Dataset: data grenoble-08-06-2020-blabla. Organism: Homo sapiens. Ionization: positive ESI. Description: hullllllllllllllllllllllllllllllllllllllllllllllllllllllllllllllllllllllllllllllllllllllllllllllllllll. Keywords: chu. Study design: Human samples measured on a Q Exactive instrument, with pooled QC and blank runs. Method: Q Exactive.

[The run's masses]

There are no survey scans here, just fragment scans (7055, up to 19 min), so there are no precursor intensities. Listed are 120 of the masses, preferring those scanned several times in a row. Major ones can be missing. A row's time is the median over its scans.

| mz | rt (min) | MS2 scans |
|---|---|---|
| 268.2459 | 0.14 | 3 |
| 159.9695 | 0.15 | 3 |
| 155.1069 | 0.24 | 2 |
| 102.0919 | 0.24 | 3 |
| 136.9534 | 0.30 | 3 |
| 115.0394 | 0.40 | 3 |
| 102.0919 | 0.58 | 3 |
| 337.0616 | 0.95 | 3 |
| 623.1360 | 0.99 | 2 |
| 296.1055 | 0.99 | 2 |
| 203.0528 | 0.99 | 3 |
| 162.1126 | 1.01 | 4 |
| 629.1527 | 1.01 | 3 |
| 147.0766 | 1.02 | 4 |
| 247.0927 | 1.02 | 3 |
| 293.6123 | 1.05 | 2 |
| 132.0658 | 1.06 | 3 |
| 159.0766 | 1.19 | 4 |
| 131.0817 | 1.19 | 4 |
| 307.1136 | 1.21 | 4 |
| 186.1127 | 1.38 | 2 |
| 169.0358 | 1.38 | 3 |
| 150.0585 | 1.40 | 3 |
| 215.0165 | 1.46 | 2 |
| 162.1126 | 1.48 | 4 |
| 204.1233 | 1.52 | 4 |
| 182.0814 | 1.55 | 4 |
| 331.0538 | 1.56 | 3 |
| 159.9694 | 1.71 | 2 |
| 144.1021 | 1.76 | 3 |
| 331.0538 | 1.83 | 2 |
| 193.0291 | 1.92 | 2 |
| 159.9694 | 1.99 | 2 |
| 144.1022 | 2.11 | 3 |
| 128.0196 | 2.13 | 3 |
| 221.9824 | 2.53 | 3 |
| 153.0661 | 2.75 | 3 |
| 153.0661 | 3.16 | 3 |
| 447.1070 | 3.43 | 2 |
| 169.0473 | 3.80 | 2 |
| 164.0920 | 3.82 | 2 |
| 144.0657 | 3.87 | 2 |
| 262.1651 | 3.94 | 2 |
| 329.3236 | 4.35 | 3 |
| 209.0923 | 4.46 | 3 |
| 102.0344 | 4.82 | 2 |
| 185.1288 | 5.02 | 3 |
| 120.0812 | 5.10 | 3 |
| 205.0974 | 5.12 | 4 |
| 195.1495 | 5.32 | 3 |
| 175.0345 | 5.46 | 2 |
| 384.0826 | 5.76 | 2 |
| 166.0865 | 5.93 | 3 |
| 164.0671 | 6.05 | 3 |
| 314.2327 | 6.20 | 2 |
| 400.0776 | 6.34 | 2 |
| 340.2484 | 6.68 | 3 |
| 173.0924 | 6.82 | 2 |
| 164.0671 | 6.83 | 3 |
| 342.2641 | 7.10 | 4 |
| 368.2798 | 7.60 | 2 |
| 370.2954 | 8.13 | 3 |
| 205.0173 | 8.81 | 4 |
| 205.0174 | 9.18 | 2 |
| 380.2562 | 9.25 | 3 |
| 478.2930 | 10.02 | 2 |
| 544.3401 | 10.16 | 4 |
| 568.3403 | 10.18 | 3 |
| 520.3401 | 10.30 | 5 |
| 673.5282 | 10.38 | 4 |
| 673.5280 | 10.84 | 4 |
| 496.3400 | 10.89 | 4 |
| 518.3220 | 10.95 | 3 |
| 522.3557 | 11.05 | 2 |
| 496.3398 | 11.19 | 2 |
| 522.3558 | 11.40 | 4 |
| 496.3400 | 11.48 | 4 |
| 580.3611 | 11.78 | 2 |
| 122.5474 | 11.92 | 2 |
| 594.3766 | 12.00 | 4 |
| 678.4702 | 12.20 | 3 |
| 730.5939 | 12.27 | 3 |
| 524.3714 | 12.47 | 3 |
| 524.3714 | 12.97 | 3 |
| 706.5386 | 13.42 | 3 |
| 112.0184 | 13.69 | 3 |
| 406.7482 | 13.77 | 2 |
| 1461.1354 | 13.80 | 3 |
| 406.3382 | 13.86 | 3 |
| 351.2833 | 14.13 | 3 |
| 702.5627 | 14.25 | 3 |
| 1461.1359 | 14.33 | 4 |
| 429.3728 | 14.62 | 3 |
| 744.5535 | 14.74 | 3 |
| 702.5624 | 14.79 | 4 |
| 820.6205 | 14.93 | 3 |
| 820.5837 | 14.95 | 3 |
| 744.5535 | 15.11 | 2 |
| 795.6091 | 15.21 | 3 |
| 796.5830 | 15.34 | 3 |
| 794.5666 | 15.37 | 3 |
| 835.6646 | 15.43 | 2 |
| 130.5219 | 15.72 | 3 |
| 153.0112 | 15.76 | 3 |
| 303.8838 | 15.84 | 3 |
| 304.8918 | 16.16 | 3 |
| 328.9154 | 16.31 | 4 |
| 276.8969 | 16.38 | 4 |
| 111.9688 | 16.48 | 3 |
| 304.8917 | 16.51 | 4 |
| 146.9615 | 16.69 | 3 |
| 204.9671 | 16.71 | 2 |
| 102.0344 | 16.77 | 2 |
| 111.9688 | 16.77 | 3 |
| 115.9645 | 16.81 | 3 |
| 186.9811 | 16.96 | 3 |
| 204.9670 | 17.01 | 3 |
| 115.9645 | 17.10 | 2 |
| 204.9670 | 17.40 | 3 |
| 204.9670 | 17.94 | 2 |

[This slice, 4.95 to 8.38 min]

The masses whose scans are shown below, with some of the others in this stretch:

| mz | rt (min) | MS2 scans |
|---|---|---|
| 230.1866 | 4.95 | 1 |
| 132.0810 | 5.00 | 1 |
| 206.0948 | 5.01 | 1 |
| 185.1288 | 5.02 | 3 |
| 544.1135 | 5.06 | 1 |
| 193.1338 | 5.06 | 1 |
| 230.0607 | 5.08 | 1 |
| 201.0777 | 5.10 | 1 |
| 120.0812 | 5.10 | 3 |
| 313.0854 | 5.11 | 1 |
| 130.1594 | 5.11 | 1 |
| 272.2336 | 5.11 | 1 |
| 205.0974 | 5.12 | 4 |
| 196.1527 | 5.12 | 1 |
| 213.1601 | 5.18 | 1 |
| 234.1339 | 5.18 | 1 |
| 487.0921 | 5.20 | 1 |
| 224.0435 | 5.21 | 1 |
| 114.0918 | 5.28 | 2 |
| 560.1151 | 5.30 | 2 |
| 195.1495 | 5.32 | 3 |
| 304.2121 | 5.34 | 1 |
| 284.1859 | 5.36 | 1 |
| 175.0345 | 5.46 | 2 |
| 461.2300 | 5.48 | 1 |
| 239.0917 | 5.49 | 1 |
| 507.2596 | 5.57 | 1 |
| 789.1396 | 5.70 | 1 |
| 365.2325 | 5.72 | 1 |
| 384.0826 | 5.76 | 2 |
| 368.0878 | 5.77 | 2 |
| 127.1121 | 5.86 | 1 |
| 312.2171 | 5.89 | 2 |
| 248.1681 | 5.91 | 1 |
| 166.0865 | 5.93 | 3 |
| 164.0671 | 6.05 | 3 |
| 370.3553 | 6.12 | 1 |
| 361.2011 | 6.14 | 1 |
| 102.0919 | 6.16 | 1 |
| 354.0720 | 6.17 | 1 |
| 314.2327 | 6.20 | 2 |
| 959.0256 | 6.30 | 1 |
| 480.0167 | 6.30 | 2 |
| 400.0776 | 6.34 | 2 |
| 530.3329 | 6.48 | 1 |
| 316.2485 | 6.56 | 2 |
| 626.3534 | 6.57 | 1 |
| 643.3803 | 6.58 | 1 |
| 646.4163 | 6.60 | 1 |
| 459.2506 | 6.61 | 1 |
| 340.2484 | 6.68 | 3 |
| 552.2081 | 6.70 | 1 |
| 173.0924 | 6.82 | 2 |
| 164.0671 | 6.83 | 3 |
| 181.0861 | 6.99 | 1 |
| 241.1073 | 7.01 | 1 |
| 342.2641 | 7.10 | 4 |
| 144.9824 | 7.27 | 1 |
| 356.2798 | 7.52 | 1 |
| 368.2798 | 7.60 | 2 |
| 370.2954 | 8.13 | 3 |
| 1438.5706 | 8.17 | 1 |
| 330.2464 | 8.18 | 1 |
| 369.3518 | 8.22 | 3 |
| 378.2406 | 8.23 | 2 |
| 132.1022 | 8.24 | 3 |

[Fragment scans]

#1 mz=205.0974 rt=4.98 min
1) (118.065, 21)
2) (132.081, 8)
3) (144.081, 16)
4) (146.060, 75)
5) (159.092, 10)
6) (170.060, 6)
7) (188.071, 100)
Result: Ion formula C11H13N2O2+; adduct and structure open. Estimated probability 1.00. Class: Indoles and derivatives.
Peak assignments: 118.065: C8H8N+ loss of C3H5NO2 | 132.081: C9H10N+ loss of C2H3NO2 | 144.081: C10H10N+ loss of CH3NO2 | 146.060: C9H8NO+ loss of C2H5NO | 159.092: C10H11N2+ loss of CH2O2 | 170.060: C11H8NO+ loss of H2O + NH3 | 188.071: C11H10NO2+ loss of NH3

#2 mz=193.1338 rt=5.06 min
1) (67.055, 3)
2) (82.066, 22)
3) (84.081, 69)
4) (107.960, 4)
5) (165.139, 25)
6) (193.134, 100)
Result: Ion formula C11H17N2O+; adduct and structure open. Estimated probability 0.99.
Chance of each structure for C11H18N2O2 [M+H-H2O]+: 2-methyl-N-(2-oxoazepan-3-yl)but-2-enamide, CC=C(C)C(=O)NC1CCCCNC1=O, p=0.17 | something else, p=0.83
Peak assignments: 67.055: C5H7+ | 82.066: C5H8N+ | 84.081: C5H10N+ | 165.139: C10H17N2+ loss of CO | 193.134: C11H17N2O+ precursor

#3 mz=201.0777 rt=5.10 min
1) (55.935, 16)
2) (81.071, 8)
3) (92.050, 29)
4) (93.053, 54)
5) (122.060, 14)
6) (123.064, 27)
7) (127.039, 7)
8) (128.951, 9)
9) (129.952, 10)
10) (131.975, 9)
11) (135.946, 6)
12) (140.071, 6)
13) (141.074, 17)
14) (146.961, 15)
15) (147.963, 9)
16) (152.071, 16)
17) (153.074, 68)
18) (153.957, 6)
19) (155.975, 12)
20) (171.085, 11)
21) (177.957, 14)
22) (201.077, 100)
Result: Ion formula probably C9H14NO2S+. The selected precursor is its M+1 isotope peak.

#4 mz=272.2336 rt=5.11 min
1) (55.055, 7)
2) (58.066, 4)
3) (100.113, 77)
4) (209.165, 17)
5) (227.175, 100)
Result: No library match. No formula scored well. Losses from the precursor: C2H7N to 227.175. Low-mass fragments fit 100.113 C6H14N+.

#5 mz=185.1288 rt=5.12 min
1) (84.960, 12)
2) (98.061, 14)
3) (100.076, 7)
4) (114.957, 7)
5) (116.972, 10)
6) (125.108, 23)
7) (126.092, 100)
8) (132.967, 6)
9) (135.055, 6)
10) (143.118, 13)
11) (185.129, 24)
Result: Tentatively N-[3-(2-oxopyrrolidin-1-yl)propyl]acetamide, CC(=O)NCCCN1CCCC1=O (C9H16N2O2, [M+H]+). Estimated probability 0.65.
Chance of each structure for C9H16N2O2 [M+H]+: N-[3-(2-oxopyrrolidin-1-yl)propyl]acetamide, CC(=O)NCCCN1CCCC1=O, p=0.65 | something else, p=0.35
Peak assignments: 98.061: C5H8NO+ loss of C4H9NO | 100.076: C5H10NO+ loss of C4H7NO | 125.108: C7H13N2+ loss of C2H4O2 | 126.092: C7H12NO+ loss of C2H5NO | 143.118: C7H15N2O+ loss of C2H2O | 185.129: C9H17N2O2+ precursor

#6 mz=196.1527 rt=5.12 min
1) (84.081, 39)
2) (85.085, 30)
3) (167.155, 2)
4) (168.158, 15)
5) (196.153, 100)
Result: Ion formula C11H19N2O+; adduct and structure open. The selected precursor is its M+1 isotope peak.

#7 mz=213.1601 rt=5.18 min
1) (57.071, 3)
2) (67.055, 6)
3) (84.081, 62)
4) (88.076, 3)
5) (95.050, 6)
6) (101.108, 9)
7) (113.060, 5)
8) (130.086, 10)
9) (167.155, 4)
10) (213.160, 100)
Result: Ion formula C11H21N2O2+; adduct and structure open. Estimated probability 0.98. Class: Carboxylic acids and derivatives.
Peak assignments: 57.071: C4H9+ | 67.055: C5H7+ | 84.081: C5H10N+ | 88.076: C4H10NO+ | 95.050: C6H7O+ | 101.108: C5H13N2+ | 113.060: C6H9O2+ | 130.086: C6H12NO2+ loss of C5H9N | 167.155: C10H19N2+ loss of CH2O2 | 213.160: C11H21N2O2+ precursor

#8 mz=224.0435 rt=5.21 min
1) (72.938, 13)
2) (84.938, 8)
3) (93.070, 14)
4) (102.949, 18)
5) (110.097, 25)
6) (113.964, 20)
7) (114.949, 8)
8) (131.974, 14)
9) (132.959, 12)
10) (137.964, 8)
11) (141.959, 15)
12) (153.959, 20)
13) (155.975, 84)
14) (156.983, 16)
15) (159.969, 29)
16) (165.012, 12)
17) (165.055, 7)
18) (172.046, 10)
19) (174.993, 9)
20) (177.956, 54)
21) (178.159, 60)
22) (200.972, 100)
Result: Likely inorganic or metal-containing ion. Estimated probability 0.65.

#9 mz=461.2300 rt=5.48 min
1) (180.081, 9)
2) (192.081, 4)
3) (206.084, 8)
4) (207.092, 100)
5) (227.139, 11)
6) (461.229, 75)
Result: Ion formula C25H29N6O3+; adduct and structure open. Estimated probability 0.97. Class: Benzene and substituted derivatives.
Peak assignments: 180.081: C13H10N+ | 192.081: C14H10N+ | 207.092: C14H11N2+ | 227.139: C9H17N5O2+• | 461.229: C25H29N6O3+ precursor

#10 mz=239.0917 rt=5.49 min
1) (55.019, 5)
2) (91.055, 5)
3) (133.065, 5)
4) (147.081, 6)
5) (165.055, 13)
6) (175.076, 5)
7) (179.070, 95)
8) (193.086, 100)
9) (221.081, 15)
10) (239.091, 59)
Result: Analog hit: 7,8-dihydroxy-3,5,7-trimethyl-8H-isochromen-6-one | CC1=CC2=C(C)C(=O)C(C)(O)C(O)C2=CO1 | [M+H]+ | delta +15.9949 | +O. Ion C12H15O5+, neutral C12H14O5. The link is tentative.
Peak assignments: 55.019: C3H3O+ | 91.055: C7H7+ | 133.065: C9H9O+ | 147.081: C10H11O+ loss of C2H4O4 | 175.076: C11H11O2+ loss of CH2O2 + H2O | 179.070: C10H11O3+ loss of C2H4O2 | 193.086: C11H13O3+ loss of CH2O2 | 221.081: C12H13O4+ loss of H2O | 239.091: C12H15O5+ precursor

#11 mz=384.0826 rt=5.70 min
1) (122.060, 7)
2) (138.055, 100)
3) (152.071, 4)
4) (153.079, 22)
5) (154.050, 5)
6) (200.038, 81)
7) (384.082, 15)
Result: [M+H]+, C16H15F2N3O4S, COc1ccnc(C[S+]([O-])c2nc3cc(OC(F)F)ccc3[nH]2)c1OC, Pantoprazole [level 2].
Peak assignments: 122.060: C7H8NO+ | 138.055: C7H8NO2+ from *c1nccc(OC)c1OC | 152.071: C8H10NO2+ from *Cc1nccc(OC)c1OC | 153.079: C8H11NO2+• | 384.082: C16H16F2N3O4S+ precursor

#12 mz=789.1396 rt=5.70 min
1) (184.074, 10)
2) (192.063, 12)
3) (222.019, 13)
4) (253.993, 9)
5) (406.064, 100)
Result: Appears at about the same time as scan 11, and the two masses fit one molecule, C16H15F2N3O4S, as [M+H]+ there and [2M+Na]+ here. The ion is then C32H30F4N6NaO8S2+.

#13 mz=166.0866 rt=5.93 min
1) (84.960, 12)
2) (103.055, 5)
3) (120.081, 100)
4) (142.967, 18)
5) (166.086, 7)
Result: Ion formula probably C9H12NO2+. This spectrum alone may not be enough to confirm it. Estimated probability 0.55.
Peak assignments: 103.055: C8H7+ loss of CH5NO2 | 120.081: C8H10N+ loss of CH2O2 | 166.086: C9H12NO2+ precursor

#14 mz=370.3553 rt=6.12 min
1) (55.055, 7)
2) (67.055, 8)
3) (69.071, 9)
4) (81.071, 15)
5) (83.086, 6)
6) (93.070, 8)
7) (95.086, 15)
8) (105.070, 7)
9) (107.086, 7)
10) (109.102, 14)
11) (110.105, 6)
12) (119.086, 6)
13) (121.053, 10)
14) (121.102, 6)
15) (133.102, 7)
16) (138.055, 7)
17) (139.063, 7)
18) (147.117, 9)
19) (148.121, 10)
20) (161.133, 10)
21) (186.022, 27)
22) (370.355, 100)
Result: Ion formula C27H45+; adduct and structure open. Estimated probability 0.98. Class: Steroids and steroid derivatives. The selected precursor is its M+1 isotope peak.

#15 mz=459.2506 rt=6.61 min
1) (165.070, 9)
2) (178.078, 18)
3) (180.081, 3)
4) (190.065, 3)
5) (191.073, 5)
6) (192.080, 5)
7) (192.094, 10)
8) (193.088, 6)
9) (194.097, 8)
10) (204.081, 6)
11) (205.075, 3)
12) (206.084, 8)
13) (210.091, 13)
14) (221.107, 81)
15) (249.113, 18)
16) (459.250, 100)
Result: Ion formula C26H31N6O2+; adduct and structure open. Estimated probability 0.92.
Peak assignments: 165.070: C13H9+ | 178.078: C14H10+• | 190.065: C14H8N+ | 192.094: C15H12+• | 194.097: C14H12N+ | 204.081: C15H10N+ | 210.091: C14H12NO+ | 221.107: C15H13N2+ | 459.250: C26H31N6O2+ precursor

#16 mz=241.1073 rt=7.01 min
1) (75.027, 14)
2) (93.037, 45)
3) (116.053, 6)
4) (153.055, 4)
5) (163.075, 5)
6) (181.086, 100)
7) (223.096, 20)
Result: Likely formula C12H16O5 ([M+H]+, ion C12H17O5+). Estimated probability 0.96.
Peak assignments: 153.055: C8H9O3+ loss of C4H8O2 | 163.075: C10H11O2+ loss of C2H6O3 | 181.086: C10H13O3+ loss of C2H4O2

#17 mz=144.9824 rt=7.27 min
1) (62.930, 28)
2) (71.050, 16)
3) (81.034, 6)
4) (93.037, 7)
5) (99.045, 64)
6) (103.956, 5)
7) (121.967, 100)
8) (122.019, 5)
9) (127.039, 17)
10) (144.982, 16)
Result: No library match. No formula scored well.

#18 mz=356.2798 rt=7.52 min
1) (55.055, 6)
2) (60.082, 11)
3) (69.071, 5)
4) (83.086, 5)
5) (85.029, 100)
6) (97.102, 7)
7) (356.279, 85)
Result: Ion formula C20H38NO4+; adduct and structure open. Estimated probability 1.00. Class: Fatty Acyls.
Peak assignments: 55.055: C4H7+ | 60.082: C3H10N+ | 69.071: C5H9+ | 83.086: C6H11+ | 85.029: C4H5O2+ | 97.102: C7H13+ | 356.279: C20H38NO4+ precursor

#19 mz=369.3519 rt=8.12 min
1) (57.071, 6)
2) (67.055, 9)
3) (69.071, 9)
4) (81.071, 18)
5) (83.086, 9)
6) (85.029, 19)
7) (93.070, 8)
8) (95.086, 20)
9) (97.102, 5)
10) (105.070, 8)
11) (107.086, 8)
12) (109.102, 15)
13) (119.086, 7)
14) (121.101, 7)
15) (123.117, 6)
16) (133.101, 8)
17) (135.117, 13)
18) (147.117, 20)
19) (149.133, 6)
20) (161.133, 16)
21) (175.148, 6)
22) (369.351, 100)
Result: Ion formula C27H45+; adduct and structure open. Estimated probability 1.00. Class: Steroids and steroid derivatives.
Chance of each structure: Cholestan-3-One, CC(C)CCCC(C)C1CCC2C3CCC4CC(=O)CCC4(C)C3CCC12C as [M+H-H2O]+, p=0.18 | 5-beta-cholestan-3-beta,6-beta-diol, CC(C)CCCC(C)C1CCC2C3CC(O)C4CC(O)CCC4(C)C3CCC12C as [M+H-2H2O]+, p=0.07 | 5beta-cholestane-3alpha,7alpha-diol, CC(C)CCCC(C)C1CCC2C3C(O)CC4CC(O)CCC4(C)C3CCC12C as [M+H-2H2O]+, p=0.06 | 5alpha-Hydroxycholesterol, CC(C)CCCC(C)C1CCC2C3CCC4(O)CC(O)CCC4(C)C3CCC12C as [M+H-2H2O]+, p=0.06 | CC(C)CCCC(C)C1CCC2C3CCC4CC(O)CC(O)C4(C)C3CCC12C as [M+H-2H2O]+, p=0.05 | something else, p=0.58
Peak assignments: 57.071: C4H9+ | 67.055: C5H7+ | 69.071: C5H9+ | 81.071: C6H9+ | 83.086: C6H11+ | 93.070: C7H9+ | 95.086: C7H11+ | 97.102: C7H13+ | 105.070: C8H9+ | 107.086: C8H11+ | 109.102: C8H13+ | 119.086: C9H11+ | 121.101: C9H13+ | 123.117: C9H15+ | 133.101: C10H13+ | 135.117: C10H15+ | 147.117: C11H15+ | 149.133: C11H17+ | 161.133: C12H17+ | 175.148: C13H19+ | 369.351: C27H45+ precursor

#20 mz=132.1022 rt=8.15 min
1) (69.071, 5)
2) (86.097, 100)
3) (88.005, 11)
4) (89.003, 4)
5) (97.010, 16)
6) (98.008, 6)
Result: Likely formula C6H13NO2 ([M+H]+, ion C6H14NO2+). Estimated probability 1.00. Class: Carboxylic acids and derivatives.
Chance of each structure for C6H13NO2 [M+H]+: Leucine, CC(C)CC(N)C(=O)O, p=0.13 | Isoleucine, CCC(C)C(N)C(=O)O, p=0.06 | Norleucine, CCCCC(N)C(=O)O, p=0.04 | something else, p=0.77
Peak assignments: 69.071: C5H9+ loss of CH5NO2 | 86.097: C5H12N+ loss of CH2O2

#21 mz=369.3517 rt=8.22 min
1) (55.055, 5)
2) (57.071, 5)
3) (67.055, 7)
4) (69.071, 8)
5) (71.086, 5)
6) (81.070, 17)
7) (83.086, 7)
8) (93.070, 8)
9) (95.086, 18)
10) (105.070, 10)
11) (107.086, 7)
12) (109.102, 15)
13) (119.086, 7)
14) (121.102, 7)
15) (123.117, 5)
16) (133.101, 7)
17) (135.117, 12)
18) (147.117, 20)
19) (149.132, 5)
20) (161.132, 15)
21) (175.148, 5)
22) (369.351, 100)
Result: Ion formula C27H45+; adduct and structure open. Estimated probability 1.00. Class: Steroids and steroid derivatives.
Chance of each structure: Cholestan-3-One, CC(C)CCCC(C)C1CCC2C3CCC4CC(=O)CCC4(C)C3CCC12C as [M+H-H2O]+, p=0.18 | 5-beta-cholestan-3-beta,6-beta-diol, CC(C)CCCC(C)C1CCC2C3CC(O)C4CC(O)CCC4(C)C3CCC12C as [M+H-2H2O]+, p=0.07 | 5beta-cholestane-3alpha,7alpha-diol, CC(C)CCCC(C)C1CCC2C3C(O)CC4CC(O)CCC4(C)C3CCC12C as [M+H-2H2O]+, p=0.06 | 5alpha-Hydroxycholesterol, CC(C)CCCC(C)C1CCC2C3CCC4(O)CC(O)CCC4(C)C3CCC12C as [M+H-2H2O]+, p=0.06 | CC(C)CCCC(C)C1CCC2C3CCC4CC(O)CC(O)C4(C)C3CCC12C as [M+H-2H2O]+, p=0.05 | something else, p=0.58
Peak assignments: 55.055: C4H7+ | 57.071: C4H9+ | 67.055: C5H7+ | 69.071: C5H9+ | 71.086: C5H11+ | 81.070: C6H9+ | 83.086: C6H11+ | 93.070: C7H9+ | 95.086: C7H11+ | 105.070: C8H9+ | 107.086: C8H11+ | 109.102: C8H13+ | 119.086: C9H11+ | 121.102: C9H13+ | 123.117: C9H15+ | 133.101: C10H13+ | 135.117: C10H15+ | 147.117: C11H15+ | 149.132: C11H17+ | 161.132: C12H17+ | 175.148: C13H19+ | 369.351: C27H45+ precursor

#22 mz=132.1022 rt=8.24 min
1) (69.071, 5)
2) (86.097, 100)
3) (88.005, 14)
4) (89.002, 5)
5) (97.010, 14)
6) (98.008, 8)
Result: Likely formula C6H13NO2 ([M+H]+, ion C6H14NO2+). Estimated probability 1.00. Class: Carboxylic acids and derivatives.
Chance of each structure for C6H13NO2 [M+H]+: Leucine, CC(C)CC(N)C(=O)O, p=0.13 | Isoleucine, CCC(C)C(N)C(=O)O, p=0.06 | Norleucine, CCCCC(N)C(=O)O, p=0.04 | something else, p=0.77
Peak assignments: 69.071: C5H9+ loss of CH5NO2 | 86.097: C5H12N+ loss of CH2O2

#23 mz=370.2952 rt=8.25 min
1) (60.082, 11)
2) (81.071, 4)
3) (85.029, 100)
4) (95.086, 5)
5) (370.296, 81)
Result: Level 3: CAR 14:1 | C21H39NO4 | [M+H]+.
Peak assignments: 60.082: C3H10N+ | 81.071: C6H9+ | 85.029: C4H5O2+ | 95.086: C7H11+ | 370.296: C21H40NO4+ precursor

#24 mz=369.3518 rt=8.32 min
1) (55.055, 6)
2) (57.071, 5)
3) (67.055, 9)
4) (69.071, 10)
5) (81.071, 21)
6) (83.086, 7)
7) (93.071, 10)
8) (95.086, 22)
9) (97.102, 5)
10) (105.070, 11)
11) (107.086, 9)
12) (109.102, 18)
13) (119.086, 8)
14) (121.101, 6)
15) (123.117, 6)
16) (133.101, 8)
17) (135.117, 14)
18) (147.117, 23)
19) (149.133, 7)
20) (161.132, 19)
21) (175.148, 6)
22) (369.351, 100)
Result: Ion formula C27H45+; adduct and structure open. Estimated probability 1.00. Class: Steroids and steroid derivatives.
Peak assignments: 55.055: C4H7+ | 57.071: C4H9+ | 67.055: C5H7+ | 69.071: C5H9+ | 81.071: C6H9+ | 83.086: C6H11+ | 93.071: C7H9+ | 95.086: C7H11+ | 97.102: C7H13+ | 105.070: C8H9+ | 107.086: C8H11+ | 109.102: C8H13+ | 119.086: C9H11+ | 121.101: C9H13+ | 123.117: C9H15+ | 133.101: C10H13+ | 135.117: C10H15+ | 147.117: C11H15+ | 149.133: C11H17+ | 161.132: C12H17+ | 175.148: C13H19+ | 369.351: C27H45+ precursor

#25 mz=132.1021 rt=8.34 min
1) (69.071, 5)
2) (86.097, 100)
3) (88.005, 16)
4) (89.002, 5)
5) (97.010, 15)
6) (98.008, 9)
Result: Likely formula C6H13NO2 ([M+H]+, ion C6H14NO2+). Estimated probability 1.00. Class: Carboxylic acids and derivatives.
Chance of each structure for C6H13NO2 [M+H]+: Leucine, CC(C)CC(N)C(=O)O, p=0.13 | Isoleucine, CCC(C)C(N)C(=O)O, p=0.06 | Norleucine, CCCCC(N)C(=O)O, p=0.04 | something else, p=0.77
Peak assignments: 69.071: C5H9+ loss of CH5NO2 | 86.097: C5H12N+ loss of CH2O2

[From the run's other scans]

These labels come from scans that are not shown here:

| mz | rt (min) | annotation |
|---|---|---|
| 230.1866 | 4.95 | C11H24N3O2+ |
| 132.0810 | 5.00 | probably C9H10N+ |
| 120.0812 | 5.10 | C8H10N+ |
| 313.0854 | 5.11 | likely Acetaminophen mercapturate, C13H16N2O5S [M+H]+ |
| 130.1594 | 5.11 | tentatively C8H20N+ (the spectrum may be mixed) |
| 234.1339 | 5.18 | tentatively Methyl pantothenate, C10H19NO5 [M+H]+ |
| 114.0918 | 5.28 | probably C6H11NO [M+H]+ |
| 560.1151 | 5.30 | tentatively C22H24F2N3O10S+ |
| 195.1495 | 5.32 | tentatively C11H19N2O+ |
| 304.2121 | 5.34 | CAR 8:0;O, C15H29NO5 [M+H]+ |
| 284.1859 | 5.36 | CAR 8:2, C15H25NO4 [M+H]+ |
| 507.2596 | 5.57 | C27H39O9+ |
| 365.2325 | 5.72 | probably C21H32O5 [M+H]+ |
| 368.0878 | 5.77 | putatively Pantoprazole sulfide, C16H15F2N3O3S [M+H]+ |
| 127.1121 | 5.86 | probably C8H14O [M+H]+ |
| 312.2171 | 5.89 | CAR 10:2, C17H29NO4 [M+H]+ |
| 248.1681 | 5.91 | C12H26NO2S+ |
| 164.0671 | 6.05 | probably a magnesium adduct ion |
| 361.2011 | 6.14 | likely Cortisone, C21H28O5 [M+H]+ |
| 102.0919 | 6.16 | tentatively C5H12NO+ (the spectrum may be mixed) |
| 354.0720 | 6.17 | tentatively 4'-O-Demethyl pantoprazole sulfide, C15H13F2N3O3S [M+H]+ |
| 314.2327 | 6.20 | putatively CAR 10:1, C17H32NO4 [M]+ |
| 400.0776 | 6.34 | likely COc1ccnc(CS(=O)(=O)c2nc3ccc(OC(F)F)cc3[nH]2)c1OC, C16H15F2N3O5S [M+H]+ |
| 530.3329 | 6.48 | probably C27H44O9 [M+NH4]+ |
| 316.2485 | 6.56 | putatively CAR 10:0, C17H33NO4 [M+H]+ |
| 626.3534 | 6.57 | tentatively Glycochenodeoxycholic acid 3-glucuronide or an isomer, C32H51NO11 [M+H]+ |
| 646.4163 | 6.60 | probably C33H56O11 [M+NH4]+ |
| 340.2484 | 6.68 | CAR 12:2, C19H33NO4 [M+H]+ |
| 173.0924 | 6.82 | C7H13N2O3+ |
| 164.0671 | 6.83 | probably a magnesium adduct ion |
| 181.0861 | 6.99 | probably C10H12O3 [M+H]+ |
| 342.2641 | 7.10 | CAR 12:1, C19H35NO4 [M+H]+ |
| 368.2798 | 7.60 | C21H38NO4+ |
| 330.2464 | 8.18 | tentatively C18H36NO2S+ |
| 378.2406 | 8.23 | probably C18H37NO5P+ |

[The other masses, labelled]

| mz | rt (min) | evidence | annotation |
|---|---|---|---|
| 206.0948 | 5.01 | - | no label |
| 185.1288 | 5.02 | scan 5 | tentatively N-[3-(2-oxopyrrolidin-1-yl)propyl]acetamide, C9H16N2O2 [M+H]+ |
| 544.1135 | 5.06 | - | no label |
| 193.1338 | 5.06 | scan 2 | C11H17N2O+ |
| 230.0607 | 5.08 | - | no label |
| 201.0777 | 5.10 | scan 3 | perhaps an isotope peak of C9H14NO2S+ |
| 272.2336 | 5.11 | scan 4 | no label |
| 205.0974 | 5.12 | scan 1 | C11H13N2O2+ |
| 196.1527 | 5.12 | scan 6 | perhaps an isotope peak of C11H19N2O+ |
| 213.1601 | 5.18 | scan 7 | C11H21N2O2+ |
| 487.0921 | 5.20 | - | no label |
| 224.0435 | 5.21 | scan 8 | probably an inorganic or metal-containing ion |
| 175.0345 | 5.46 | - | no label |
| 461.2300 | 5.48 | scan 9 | C25H29N6O3+ |
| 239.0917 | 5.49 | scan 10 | probably C12H14O5 [M+H]+ |
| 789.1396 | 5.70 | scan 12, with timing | probably [2M+Na]+ of the molecule that gives 384.0826 (putatively Pantoprazole) |
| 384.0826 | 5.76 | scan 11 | putatively Pantoprazole, C16H15F2N3O4S [M+H]+ |
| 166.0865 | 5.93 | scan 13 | tentatively C9H12NO2+ |
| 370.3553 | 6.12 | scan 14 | perhaps an isotope peak of C27H45+ |
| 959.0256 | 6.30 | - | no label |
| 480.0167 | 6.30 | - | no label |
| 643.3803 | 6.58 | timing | probably [M+NH4]+ of the molecule that gives 626.3534 (tentatively Glycochenodeoxycholic acid 3-glucuronide or an isomer) |
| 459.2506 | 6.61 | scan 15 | C26H31N6O2+ |
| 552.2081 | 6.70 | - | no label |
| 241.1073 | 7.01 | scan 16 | probably C12H16O5 [M+H]+ |
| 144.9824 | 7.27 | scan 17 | no label |
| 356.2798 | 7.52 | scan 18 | C20H38NO4+ |
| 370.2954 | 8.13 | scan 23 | CAR 14:1, C21H39NO4 [M+H]+ |
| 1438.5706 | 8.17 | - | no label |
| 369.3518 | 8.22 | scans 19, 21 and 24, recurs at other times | C27H45+ (perhaps background, or a peak's tail) |
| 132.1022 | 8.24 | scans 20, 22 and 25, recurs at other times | probably C6H13NO2 [M+H]+ (perhaps background, or a peak's tail) |

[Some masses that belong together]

- At 5.76 min, 2 masses probably come from one molecule, putatively Pantoprazole (C16H15F2N3O4S): 384.0826 [M+H]+ and 789.1396 [2M+Na]+.
- At 6.57 min, 2 masses probably come from one molecule, tentatively Glycochenodeoxycholic acid 3-glucuronide or an isomer (C32H51NO11): 626.3534 [M+H]+ and 643.3803 [M+NH4]+.